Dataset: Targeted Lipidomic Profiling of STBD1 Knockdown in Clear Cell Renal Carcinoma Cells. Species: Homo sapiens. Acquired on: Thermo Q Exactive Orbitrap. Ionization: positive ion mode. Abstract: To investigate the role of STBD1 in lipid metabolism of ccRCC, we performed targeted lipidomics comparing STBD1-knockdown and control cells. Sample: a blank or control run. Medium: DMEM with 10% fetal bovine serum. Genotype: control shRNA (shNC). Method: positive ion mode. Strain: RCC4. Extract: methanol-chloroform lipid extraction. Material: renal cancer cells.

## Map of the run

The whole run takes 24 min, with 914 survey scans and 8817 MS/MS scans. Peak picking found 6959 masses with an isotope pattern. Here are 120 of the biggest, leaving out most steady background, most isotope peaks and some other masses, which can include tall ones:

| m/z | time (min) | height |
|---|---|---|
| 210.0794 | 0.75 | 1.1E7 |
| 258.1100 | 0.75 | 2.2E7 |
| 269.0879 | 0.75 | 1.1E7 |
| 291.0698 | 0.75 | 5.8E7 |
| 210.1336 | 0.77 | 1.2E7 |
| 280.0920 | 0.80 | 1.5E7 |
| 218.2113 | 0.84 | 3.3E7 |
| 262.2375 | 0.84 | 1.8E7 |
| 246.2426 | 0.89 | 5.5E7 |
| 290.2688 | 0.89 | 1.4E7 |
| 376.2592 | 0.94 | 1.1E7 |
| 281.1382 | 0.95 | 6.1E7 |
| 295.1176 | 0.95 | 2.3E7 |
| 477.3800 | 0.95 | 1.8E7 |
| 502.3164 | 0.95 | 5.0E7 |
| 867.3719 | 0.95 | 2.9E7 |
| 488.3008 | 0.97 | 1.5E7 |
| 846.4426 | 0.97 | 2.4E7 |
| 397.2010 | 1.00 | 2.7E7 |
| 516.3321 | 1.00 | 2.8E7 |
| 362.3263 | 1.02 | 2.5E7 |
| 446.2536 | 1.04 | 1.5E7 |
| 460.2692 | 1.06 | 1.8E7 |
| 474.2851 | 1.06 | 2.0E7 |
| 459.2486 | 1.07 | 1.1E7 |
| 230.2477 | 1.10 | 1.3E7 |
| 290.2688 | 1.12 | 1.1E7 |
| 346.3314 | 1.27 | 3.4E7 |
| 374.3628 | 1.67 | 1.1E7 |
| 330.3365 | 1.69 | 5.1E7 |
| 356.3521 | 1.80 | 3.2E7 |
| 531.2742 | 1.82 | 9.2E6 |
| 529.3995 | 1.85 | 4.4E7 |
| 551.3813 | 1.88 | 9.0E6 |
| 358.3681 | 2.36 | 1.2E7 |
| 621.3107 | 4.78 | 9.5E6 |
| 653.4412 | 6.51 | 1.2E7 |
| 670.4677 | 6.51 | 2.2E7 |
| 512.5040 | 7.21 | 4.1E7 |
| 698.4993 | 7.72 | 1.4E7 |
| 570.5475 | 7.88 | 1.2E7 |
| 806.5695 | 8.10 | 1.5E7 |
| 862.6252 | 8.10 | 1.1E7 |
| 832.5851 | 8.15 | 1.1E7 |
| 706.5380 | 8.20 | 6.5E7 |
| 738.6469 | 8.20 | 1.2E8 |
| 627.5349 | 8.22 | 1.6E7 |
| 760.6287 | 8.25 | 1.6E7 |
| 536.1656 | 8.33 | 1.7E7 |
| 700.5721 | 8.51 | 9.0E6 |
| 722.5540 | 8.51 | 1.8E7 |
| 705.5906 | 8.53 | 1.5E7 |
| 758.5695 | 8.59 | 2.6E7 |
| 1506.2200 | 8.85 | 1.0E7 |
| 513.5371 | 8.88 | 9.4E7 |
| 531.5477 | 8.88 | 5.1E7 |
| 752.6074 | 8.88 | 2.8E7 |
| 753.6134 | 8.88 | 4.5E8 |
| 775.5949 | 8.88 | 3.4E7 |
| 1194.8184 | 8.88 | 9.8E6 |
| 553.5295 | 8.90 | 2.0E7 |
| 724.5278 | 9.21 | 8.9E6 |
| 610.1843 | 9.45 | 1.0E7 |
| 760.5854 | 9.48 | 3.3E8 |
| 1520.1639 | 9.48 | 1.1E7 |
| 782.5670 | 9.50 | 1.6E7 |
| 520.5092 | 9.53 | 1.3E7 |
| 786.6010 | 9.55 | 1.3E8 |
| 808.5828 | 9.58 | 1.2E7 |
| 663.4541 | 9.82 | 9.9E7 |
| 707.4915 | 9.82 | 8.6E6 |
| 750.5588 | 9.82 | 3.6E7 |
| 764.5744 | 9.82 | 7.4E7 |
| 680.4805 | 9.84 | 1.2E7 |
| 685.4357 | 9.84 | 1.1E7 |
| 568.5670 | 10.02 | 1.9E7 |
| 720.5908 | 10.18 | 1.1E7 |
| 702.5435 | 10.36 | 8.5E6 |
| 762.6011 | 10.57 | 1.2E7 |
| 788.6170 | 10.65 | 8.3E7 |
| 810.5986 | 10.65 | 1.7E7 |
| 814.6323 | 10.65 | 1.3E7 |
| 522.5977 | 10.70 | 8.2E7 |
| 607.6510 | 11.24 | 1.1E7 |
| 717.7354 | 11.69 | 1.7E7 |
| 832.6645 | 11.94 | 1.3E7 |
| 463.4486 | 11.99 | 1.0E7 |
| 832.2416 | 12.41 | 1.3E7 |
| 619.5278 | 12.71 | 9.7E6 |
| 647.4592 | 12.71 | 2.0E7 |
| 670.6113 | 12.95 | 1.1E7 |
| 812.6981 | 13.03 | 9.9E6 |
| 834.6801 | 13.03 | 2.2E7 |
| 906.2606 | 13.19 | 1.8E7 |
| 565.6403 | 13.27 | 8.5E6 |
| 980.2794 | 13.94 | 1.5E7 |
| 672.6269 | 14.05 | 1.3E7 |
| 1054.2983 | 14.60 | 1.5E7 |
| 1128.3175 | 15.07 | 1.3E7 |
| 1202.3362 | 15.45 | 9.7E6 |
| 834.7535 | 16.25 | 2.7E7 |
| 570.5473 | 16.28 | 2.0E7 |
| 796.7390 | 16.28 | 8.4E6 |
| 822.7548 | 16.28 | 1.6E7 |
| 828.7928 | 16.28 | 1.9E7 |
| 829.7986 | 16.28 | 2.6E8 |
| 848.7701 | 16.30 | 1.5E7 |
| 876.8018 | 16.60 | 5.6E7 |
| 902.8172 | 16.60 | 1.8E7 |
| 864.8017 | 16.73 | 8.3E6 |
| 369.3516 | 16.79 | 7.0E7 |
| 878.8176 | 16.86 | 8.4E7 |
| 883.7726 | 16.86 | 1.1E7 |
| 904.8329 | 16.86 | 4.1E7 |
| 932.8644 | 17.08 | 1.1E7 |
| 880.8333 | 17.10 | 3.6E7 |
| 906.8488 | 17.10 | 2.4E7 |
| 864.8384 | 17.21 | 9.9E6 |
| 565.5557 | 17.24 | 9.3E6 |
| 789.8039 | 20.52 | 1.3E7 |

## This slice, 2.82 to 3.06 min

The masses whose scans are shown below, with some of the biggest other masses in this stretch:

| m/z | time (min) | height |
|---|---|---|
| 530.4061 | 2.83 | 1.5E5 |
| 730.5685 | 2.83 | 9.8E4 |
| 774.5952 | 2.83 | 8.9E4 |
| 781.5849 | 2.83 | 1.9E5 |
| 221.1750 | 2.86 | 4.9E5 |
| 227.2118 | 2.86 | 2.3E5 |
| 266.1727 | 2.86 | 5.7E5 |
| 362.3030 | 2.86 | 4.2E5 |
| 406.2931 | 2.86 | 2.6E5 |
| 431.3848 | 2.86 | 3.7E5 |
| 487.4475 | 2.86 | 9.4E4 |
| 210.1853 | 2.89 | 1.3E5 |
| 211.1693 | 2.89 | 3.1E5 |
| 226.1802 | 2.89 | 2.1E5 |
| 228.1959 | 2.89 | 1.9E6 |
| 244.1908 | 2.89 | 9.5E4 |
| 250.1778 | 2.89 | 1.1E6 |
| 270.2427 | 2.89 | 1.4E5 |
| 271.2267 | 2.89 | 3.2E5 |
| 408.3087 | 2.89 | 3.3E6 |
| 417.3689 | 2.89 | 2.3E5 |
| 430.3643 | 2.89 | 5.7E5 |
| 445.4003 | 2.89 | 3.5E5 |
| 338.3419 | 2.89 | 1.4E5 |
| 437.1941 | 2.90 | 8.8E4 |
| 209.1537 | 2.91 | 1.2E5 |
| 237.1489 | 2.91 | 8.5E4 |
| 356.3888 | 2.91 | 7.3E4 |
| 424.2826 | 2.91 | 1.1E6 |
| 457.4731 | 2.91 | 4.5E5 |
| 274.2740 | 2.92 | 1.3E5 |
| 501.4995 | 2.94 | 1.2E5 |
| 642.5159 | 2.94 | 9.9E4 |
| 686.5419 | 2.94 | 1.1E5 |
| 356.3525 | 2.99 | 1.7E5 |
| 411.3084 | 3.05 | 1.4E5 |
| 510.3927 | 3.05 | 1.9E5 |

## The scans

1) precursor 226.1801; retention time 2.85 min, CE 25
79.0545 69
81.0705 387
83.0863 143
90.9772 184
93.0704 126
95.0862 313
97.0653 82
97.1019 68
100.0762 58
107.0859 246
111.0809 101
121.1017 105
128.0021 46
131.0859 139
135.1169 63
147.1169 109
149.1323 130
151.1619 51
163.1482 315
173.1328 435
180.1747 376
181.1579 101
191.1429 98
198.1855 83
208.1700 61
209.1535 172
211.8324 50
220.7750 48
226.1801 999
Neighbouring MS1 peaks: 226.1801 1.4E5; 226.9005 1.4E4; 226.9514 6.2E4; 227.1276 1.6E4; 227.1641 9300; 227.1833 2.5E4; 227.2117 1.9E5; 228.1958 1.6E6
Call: Composition C13H24NO2+; not identified further. Estimated probability 1.00.
Peaks: 79.0545: C6H7+; 81.0705: C6H9+; 83.0863: C6H11+; 93.0704: C7H9+; 95.0862: C7H11+; 97.0653: C6H9O+; 97.1019: C7H13+; 100.0762: C5H10NO+; 107.0859: C8H11+; 111.0809: C7H11O+; 121.1017: C9H13+; 131.0859: C10H11+; 135.1169: C10H15+; 147.1169: C11H15+; 149.1323: C11H17+; 163.1482: C12H19+; 173.1328: C13H17+; 180.1747: C12H22N+; 198.1855: C12H24NO+; 208.1700: C13H22NO+; 226.1801: C13H24NO2+ (precursor)

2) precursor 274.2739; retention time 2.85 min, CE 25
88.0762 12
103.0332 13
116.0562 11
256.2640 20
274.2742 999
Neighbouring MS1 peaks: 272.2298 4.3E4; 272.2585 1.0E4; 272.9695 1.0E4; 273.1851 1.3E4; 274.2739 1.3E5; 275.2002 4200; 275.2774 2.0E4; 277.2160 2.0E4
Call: Composition C16H36NO2+; not identified further. Estimated probability 1.00.
Peaks: 88.0762: C4H10NO+; 256.2640: C16H34NO+; 274.2742: C16H36NO2+ (precursor)

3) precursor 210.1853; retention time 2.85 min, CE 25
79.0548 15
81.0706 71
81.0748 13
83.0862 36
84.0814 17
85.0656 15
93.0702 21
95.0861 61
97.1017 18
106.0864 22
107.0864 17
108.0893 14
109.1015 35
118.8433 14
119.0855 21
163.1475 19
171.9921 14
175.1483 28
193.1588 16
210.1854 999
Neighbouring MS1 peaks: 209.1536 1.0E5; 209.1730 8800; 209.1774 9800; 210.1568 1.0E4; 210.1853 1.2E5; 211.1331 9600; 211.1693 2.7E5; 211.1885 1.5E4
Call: Composition C13H24NO+; not identified further. Estimated probability 1.00.
Peaks: 79.0548: C6H7+; 81.0706: C6H9+; 83.0862: C6H11+; 84.0814: C5H10N+; 85.0656: C5H9O+; 93.0702: C7H9+; 95.0861: C7H11+; 97.1017: C7H13+; 107.0864: C8H11+; 109.1015: C8H13+; 175.1483: C13H19+; 193.1588: C13H21O+; 210.1854: C13H24NO+ (precursor)

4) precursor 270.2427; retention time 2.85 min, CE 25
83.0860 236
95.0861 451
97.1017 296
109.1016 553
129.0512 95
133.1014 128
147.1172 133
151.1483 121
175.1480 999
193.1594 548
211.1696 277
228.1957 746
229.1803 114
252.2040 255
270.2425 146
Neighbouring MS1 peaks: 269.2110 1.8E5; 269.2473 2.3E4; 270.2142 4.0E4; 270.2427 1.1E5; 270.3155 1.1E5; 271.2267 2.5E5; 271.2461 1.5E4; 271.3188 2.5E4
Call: Composition C16H32NO2+; not identified further. Estimated probability 0.98. The spectrum may be mixed.
Peaks: 83.0860: C6H11+; 95.0861: C7H11+; 97.1017: C7H13+; 109.1016: C8H13+; 133.1014: C10H13+; 147.1172: C11H15+; 151.1483: C11H19+; 193.1594: C13H21O+; 211.1696: C13H23O2+; 270.2425: C16H32NO2+ (precursor)

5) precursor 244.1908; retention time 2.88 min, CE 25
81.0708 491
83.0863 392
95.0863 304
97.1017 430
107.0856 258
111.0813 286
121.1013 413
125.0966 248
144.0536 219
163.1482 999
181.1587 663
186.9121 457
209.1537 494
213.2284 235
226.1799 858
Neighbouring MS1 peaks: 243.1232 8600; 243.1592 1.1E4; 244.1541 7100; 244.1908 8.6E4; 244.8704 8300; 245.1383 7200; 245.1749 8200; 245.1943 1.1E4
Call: Composition C13H26NO3+; not identified further. Estimated probability 1.00.
Peaks: 81.0708: C6H9+; 83.0863: C6H11+; 95.0863: C7H11+; 97.1017: C7H13+; 107.0856: C8H11+; 111.0813: C7H11O+; 121.1013: C9H13+; 125.0966: C8H13O+; 163.1482: C12H19+; 181.1587: C12H21O+

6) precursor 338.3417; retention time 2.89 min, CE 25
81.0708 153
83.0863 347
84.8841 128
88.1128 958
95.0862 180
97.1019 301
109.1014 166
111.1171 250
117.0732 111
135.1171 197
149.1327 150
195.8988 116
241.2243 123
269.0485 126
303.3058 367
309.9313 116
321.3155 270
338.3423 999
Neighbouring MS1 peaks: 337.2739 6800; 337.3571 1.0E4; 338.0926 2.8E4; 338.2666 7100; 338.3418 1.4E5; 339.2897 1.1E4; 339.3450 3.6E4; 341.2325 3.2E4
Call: Composition C22H44NO+; not identified further. Estimated probability 1.00.
Peaks: 81.0708: C6H9+; 83.0863: C6H11+; 88.1128: C5H14N+; 95.0862: C7H11+; 97.1019: C7H13+; 109.1014: C8H13+; 111.1171: C8H15+; 135.1171: C10H15+; 149.1327: C11H17+; 303.3058: C22H39+; 338.3423: C22H44NO+ (precursor)

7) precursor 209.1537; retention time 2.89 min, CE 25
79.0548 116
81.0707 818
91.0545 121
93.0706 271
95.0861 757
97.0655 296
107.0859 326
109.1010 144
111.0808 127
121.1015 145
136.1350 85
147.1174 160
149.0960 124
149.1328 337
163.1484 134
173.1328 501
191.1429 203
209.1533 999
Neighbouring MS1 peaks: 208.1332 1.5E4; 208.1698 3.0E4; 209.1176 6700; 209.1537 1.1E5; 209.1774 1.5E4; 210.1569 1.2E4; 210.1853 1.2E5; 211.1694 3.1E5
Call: Composition C13H21O2+; not identified further. Estimated probability 1.00.
Peaks: 79.0548: C6H7+; 81.0707: C6H9+; 91.0545: C7H7+; 93.0706: C7H9+; 95.0861: C7H11+; 97.0655: C6H9O+; 107.0859: C8H11+; 109.1010: C8H13+; 111.0808: C7H11O+; 121.1015: C9H13+; 147.1174: C11H15+; 149.0960: C10H13O+; 149.1328: C11H17+; 163.1484: C12H19+; 173.1328: C13H17+; 209.1533: C13H21O2+ (precursor)

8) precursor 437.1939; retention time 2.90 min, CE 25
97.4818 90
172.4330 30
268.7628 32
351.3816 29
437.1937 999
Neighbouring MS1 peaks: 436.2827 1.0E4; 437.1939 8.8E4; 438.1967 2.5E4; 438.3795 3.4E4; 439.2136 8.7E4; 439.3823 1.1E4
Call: Ion formula probably C24H30NaO6+. Another ion of the same compound would help confirm this.

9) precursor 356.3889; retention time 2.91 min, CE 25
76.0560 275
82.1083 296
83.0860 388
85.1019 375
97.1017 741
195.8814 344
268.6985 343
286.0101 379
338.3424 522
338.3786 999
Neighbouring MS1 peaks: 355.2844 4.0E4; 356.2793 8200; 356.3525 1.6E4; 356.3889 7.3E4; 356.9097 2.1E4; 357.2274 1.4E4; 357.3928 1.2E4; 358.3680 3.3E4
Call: Composition C23H50NO+; not identified further.

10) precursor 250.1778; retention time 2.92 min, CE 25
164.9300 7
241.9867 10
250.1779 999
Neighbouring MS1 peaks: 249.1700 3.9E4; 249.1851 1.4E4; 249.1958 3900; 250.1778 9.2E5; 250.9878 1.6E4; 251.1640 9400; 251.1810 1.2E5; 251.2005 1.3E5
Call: Composition C13H25NNaO2+; not identified further. Another ion of the same compound would help confirm this.

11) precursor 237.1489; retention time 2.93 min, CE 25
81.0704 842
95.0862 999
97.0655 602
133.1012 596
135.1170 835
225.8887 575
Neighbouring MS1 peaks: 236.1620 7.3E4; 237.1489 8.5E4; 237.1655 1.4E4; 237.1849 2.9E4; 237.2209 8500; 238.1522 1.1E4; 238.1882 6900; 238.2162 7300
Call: Composition C14H21O3+; not identified further. Estimated probability 0.93.
Peaks: 81.0704: C6H9+; 95.0862: C7H11+; 97.0655: C6H9O+; 133.1012: C10H13+; 135.1170: C10H15+
Chance of each structure for C14H20O3 [M+H]+: 3-oxo-5-(2,6,6-trimethylcyclohexen-1-yl)pent-4-enoic acid, CC1=C(C=CC(=O)CC(=O)O)C(C)(C)CCC1, p=11%; (3-hydroxy-1-adamantyl) 2-methylprop-2-enoate, C=C(C)C(=O)OC12CC3CC(CC(O)(C3)C1)C2, p=5%; (5-hydroxy-2-adamantyl) 2-methylprop-2-enoate, C=C(C)C(=O)OC1C2CC3CC1CC(O)(C3)C2, p=5%; other, p=79%

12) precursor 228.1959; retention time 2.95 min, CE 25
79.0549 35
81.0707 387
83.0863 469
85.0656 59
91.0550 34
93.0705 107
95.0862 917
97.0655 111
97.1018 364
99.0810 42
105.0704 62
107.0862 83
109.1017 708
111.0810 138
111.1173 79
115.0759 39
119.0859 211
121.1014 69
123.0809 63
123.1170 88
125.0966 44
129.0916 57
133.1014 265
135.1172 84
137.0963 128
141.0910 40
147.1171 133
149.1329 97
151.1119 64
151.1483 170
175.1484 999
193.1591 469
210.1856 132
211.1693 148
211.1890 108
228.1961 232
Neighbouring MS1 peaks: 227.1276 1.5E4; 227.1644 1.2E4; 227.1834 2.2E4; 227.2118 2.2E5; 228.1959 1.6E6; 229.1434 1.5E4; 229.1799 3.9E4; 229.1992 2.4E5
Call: Composition C13H26NO2+; not identified further. Estimated probability 1.00. Likely class: Fatty Acyls.
Peaks: 81.0707: C6H9+; 83.0863: C6H11+; 85.0656: C5H9O+; 93.0705: C7H9+; 95.0862: C7H11+; 97.0655: C6H9O+; 97.1018: C7H13+; 99.0810: C6H11O+; 105.0704: C8H9+; 107.0862: C8H11+; 109.1017: C8H13+; 111.0810: C7H11O+; 111.1173: C8H15+; 119.0859: C9H11+; 121.1014: C9H13+; 123.0809: C8H11O+; 123.1170: C9H15+; 125.0966: C8H13O+; 129.0916: C7H13O2+; 133.1014: C10H13+; 135.1172: C10H15+; 147.1171: C11H15+; 149.1329: C11H17+; 151.1119: C10H15O+; 151.1483: C11H19+; 175.1484: C13H19+; 193.1591: C13H21O+; 210.1856: C13H24NO+; 228.1961: C13H26NO2+ (precursor)

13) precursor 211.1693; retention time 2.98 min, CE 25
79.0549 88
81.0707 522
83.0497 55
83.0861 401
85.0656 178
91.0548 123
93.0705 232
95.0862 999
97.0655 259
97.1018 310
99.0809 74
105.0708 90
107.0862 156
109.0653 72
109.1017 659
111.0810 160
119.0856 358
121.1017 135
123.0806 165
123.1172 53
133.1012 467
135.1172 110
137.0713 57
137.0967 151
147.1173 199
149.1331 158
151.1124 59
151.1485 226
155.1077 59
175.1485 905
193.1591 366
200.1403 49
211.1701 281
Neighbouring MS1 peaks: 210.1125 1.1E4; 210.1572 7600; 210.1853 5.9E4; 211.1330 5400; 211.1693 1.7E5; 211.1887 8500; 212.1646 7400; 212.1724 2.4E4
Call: Appears at about the same time as scan 12, and together they fit one molecule, C13H25NO2, as [M+H]+ there and [M+H-NH3]+ here. So this ion is probably C13H23O2+.
Peaks: 79.0549: C6H7+; 81.0707: C6H9+; 83.0497: C5H7O+; 83.0861: C6H11+; 85.0656: C5H9O+; 91.0548: C7H7+; 93.0705: C7H9+; 95.0862: C7H11+; 97.0655: C6H9O+; 97.1018: C7H13+; 99.0809: C6H11O+; 105.0708: C8H9+; 107.0862: C8H11+; 109.0653: C7H9O+; 109.1017: C8H13+; 111.0810: C7H11O+; 121.1017: C9H13+; 123.0806: C8H11O+; 123.1172: C9H15+; 133.1012: C10H13+; 135.1172: C10H15+; 137.0967: C9H13O+; 147.1173: C11H15+; 149.1331: C11H17+; 151.1124: C10H15O+; 151.1485: C11H19+; 155.1077: C9H15O2+; 175.1485: C13H19+; 193.1591: C13H21O+; 211.1701: C13H23O2+ (precursor)

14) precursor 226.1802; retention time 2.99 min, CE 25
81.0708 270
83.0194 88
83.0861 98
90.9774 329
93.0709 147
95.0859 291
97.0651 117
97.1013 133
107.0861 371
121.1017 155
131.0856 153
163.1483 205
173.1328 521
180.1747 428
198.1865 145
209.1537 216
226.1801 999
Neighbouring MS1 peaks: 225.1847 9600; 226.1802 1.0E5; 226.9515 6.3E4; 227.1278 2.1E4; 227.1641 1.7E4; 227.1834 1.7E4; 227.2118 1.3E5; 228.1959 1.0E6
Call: Comes out with scan 5, and together they fit one molecule, C13H25NO3, as [M+H]+ there and [M+H-H2O]+ here. The ion is then C13H24NO2+.
Peaks: 81.0708: C6H9+; 83.0861: C6H11+; 93.0709: C7H9+; 95.0859: C7H11+; 97.0651: C6H9O+; 97.1013: C7H13+; 107.0861: C8H11+; 121.1017: C9H13+; 131.0856: C10H11+; 163.1483: C12H19+; 173.1328: C13H17+; 180.1747: C12H22N+; 198.1865: C12H24NO+; 226.1801: C13H24NO2+ (precursor)

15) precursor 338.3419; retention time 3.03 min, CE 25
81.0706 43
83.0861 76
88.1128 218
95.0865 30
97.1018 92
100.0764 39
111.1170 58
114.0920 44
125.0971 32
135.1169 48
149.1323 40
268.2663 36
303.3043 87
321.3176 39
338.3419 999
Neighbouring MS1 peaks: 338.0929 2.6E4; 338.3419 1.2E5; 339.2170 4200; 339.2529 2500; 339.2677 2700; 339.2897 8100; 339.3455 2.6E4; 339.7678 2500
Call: Likely the lipid FA 22:1 amide (C22H43NO, [M+H]+). Estimated probability 0.82.
Peaks: 81.0706: C6H9+; 83.0861: C6H11+; 88.1128: C5H14N+; 95.0865: C7H11+; 97.1018: C7H13+; 100.0764: C5H10NO+; 111.1170: C8H15+; 114.0920: C6H12NO+; 125.0971: C8H13O+; 135.1169: C10H15+; 149.1323: C11H17+; 321.3176: C22H41O+; 338.3419: C22H44NO+ (precursor)

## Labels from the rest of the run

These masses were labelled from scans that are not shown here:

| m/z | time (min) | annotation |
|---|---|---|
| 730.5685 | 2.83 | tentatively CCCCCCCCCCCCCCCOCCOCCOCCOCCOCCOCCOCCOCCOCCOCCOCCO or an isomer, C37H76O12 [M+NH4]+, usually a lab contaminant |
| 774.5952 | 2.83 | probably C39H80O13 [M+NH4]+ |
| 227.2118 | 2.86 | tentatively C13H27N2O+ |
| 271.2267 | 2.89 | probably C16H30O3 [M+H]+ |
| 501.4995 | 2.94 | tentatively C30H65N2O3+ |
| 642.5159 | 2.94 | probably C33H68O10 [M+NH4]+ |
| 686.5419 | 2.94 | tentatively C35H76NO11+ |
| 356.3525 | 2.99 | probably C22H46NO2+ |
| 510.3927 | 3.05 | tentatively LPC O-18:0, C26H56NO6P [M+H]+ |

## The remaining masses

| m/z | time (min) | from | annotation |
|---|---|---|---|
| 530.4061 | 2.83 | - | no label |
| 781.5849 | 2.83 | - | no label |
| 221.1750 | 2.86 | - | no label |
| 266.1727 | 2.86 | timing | probably [M+Na]+ of the molecule that gives 244.1908 (C13H25NO3) |
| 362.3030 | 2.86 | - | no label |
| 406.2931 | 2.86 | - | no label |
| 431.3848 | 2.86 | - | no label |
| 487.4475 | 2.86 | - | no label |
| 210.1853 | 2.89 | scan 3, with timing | probably [M+H-H2O]+ of the molecule that gives 228.1959 (C13H25NO2) |
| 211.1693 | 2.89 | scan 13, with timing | probably [M+H-NH3]+ of the molecule that gives 228.1959 (C13H25NO2) |
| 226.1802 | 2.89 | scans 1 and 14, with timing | probably [M+H-H2O]+ of the molecule that gives 244.1908 (C13H25NO3) |
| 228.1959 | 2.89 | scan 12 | C13H26NO2+, which with 250.1778, 210.1853 and 211.1693 fits [M+H]+ of C13H25NO2 |
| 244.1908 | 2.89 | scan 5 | C13H26NO3+, which with 266.1727 and 226.1802 fits [M+H]+ of C13H25NO3 |
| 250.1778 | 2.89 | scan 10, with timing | probably [M+Na]+ of the molecule that gives 228.1959 (C13H25NO2) |
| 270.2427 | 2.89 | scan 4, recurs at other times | C16H32NO2+ (the spectrum may be mixed) (perhaps background, or a peak's tail) |
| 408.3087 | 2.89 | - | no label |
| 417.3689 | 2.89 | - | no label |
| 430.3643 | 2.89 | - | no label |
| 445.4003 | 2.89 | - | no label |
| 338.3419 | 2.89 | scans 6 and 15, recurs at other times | likely FA 22:1 amide, C22H43NO [M+H]+, usually a lab contaminant (perhaps background, or a peak's tail) |
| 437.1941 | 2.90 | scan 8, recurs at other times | tentatively C24H30NaO6+ (perhaps background, or a peak's tail) |
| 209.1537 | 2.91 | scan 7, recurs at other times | C13H21O2+ (perhaps background, or a peak's tail) |
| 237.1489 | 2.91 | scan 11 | C14H21O3+ |
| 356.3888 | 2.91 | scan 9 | probably C23H50NO+ |
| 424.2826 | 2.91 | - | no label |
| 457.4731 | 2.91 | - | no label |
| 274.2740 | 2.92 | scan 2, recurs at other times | C16H36NO2+ (perhaps background, or a peak's tail) |
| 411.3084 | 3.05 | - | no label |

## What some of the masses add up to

- At 2.89 min, 4 masses probably come from one molecule, C13H25NO2: 228.1959 [M+H]+, 250.1778 [M+Na]+, 210.1853 [M+H-H2O]+ and 211.1693 [M+H-NH3]+.
- At 2.89 min, 3 masses probably come from one molecule, C13H25NO3: 244.1908 [M+H]+, 266.1727 [M+Na]+ and 226.1802 [M+H-H2O]+.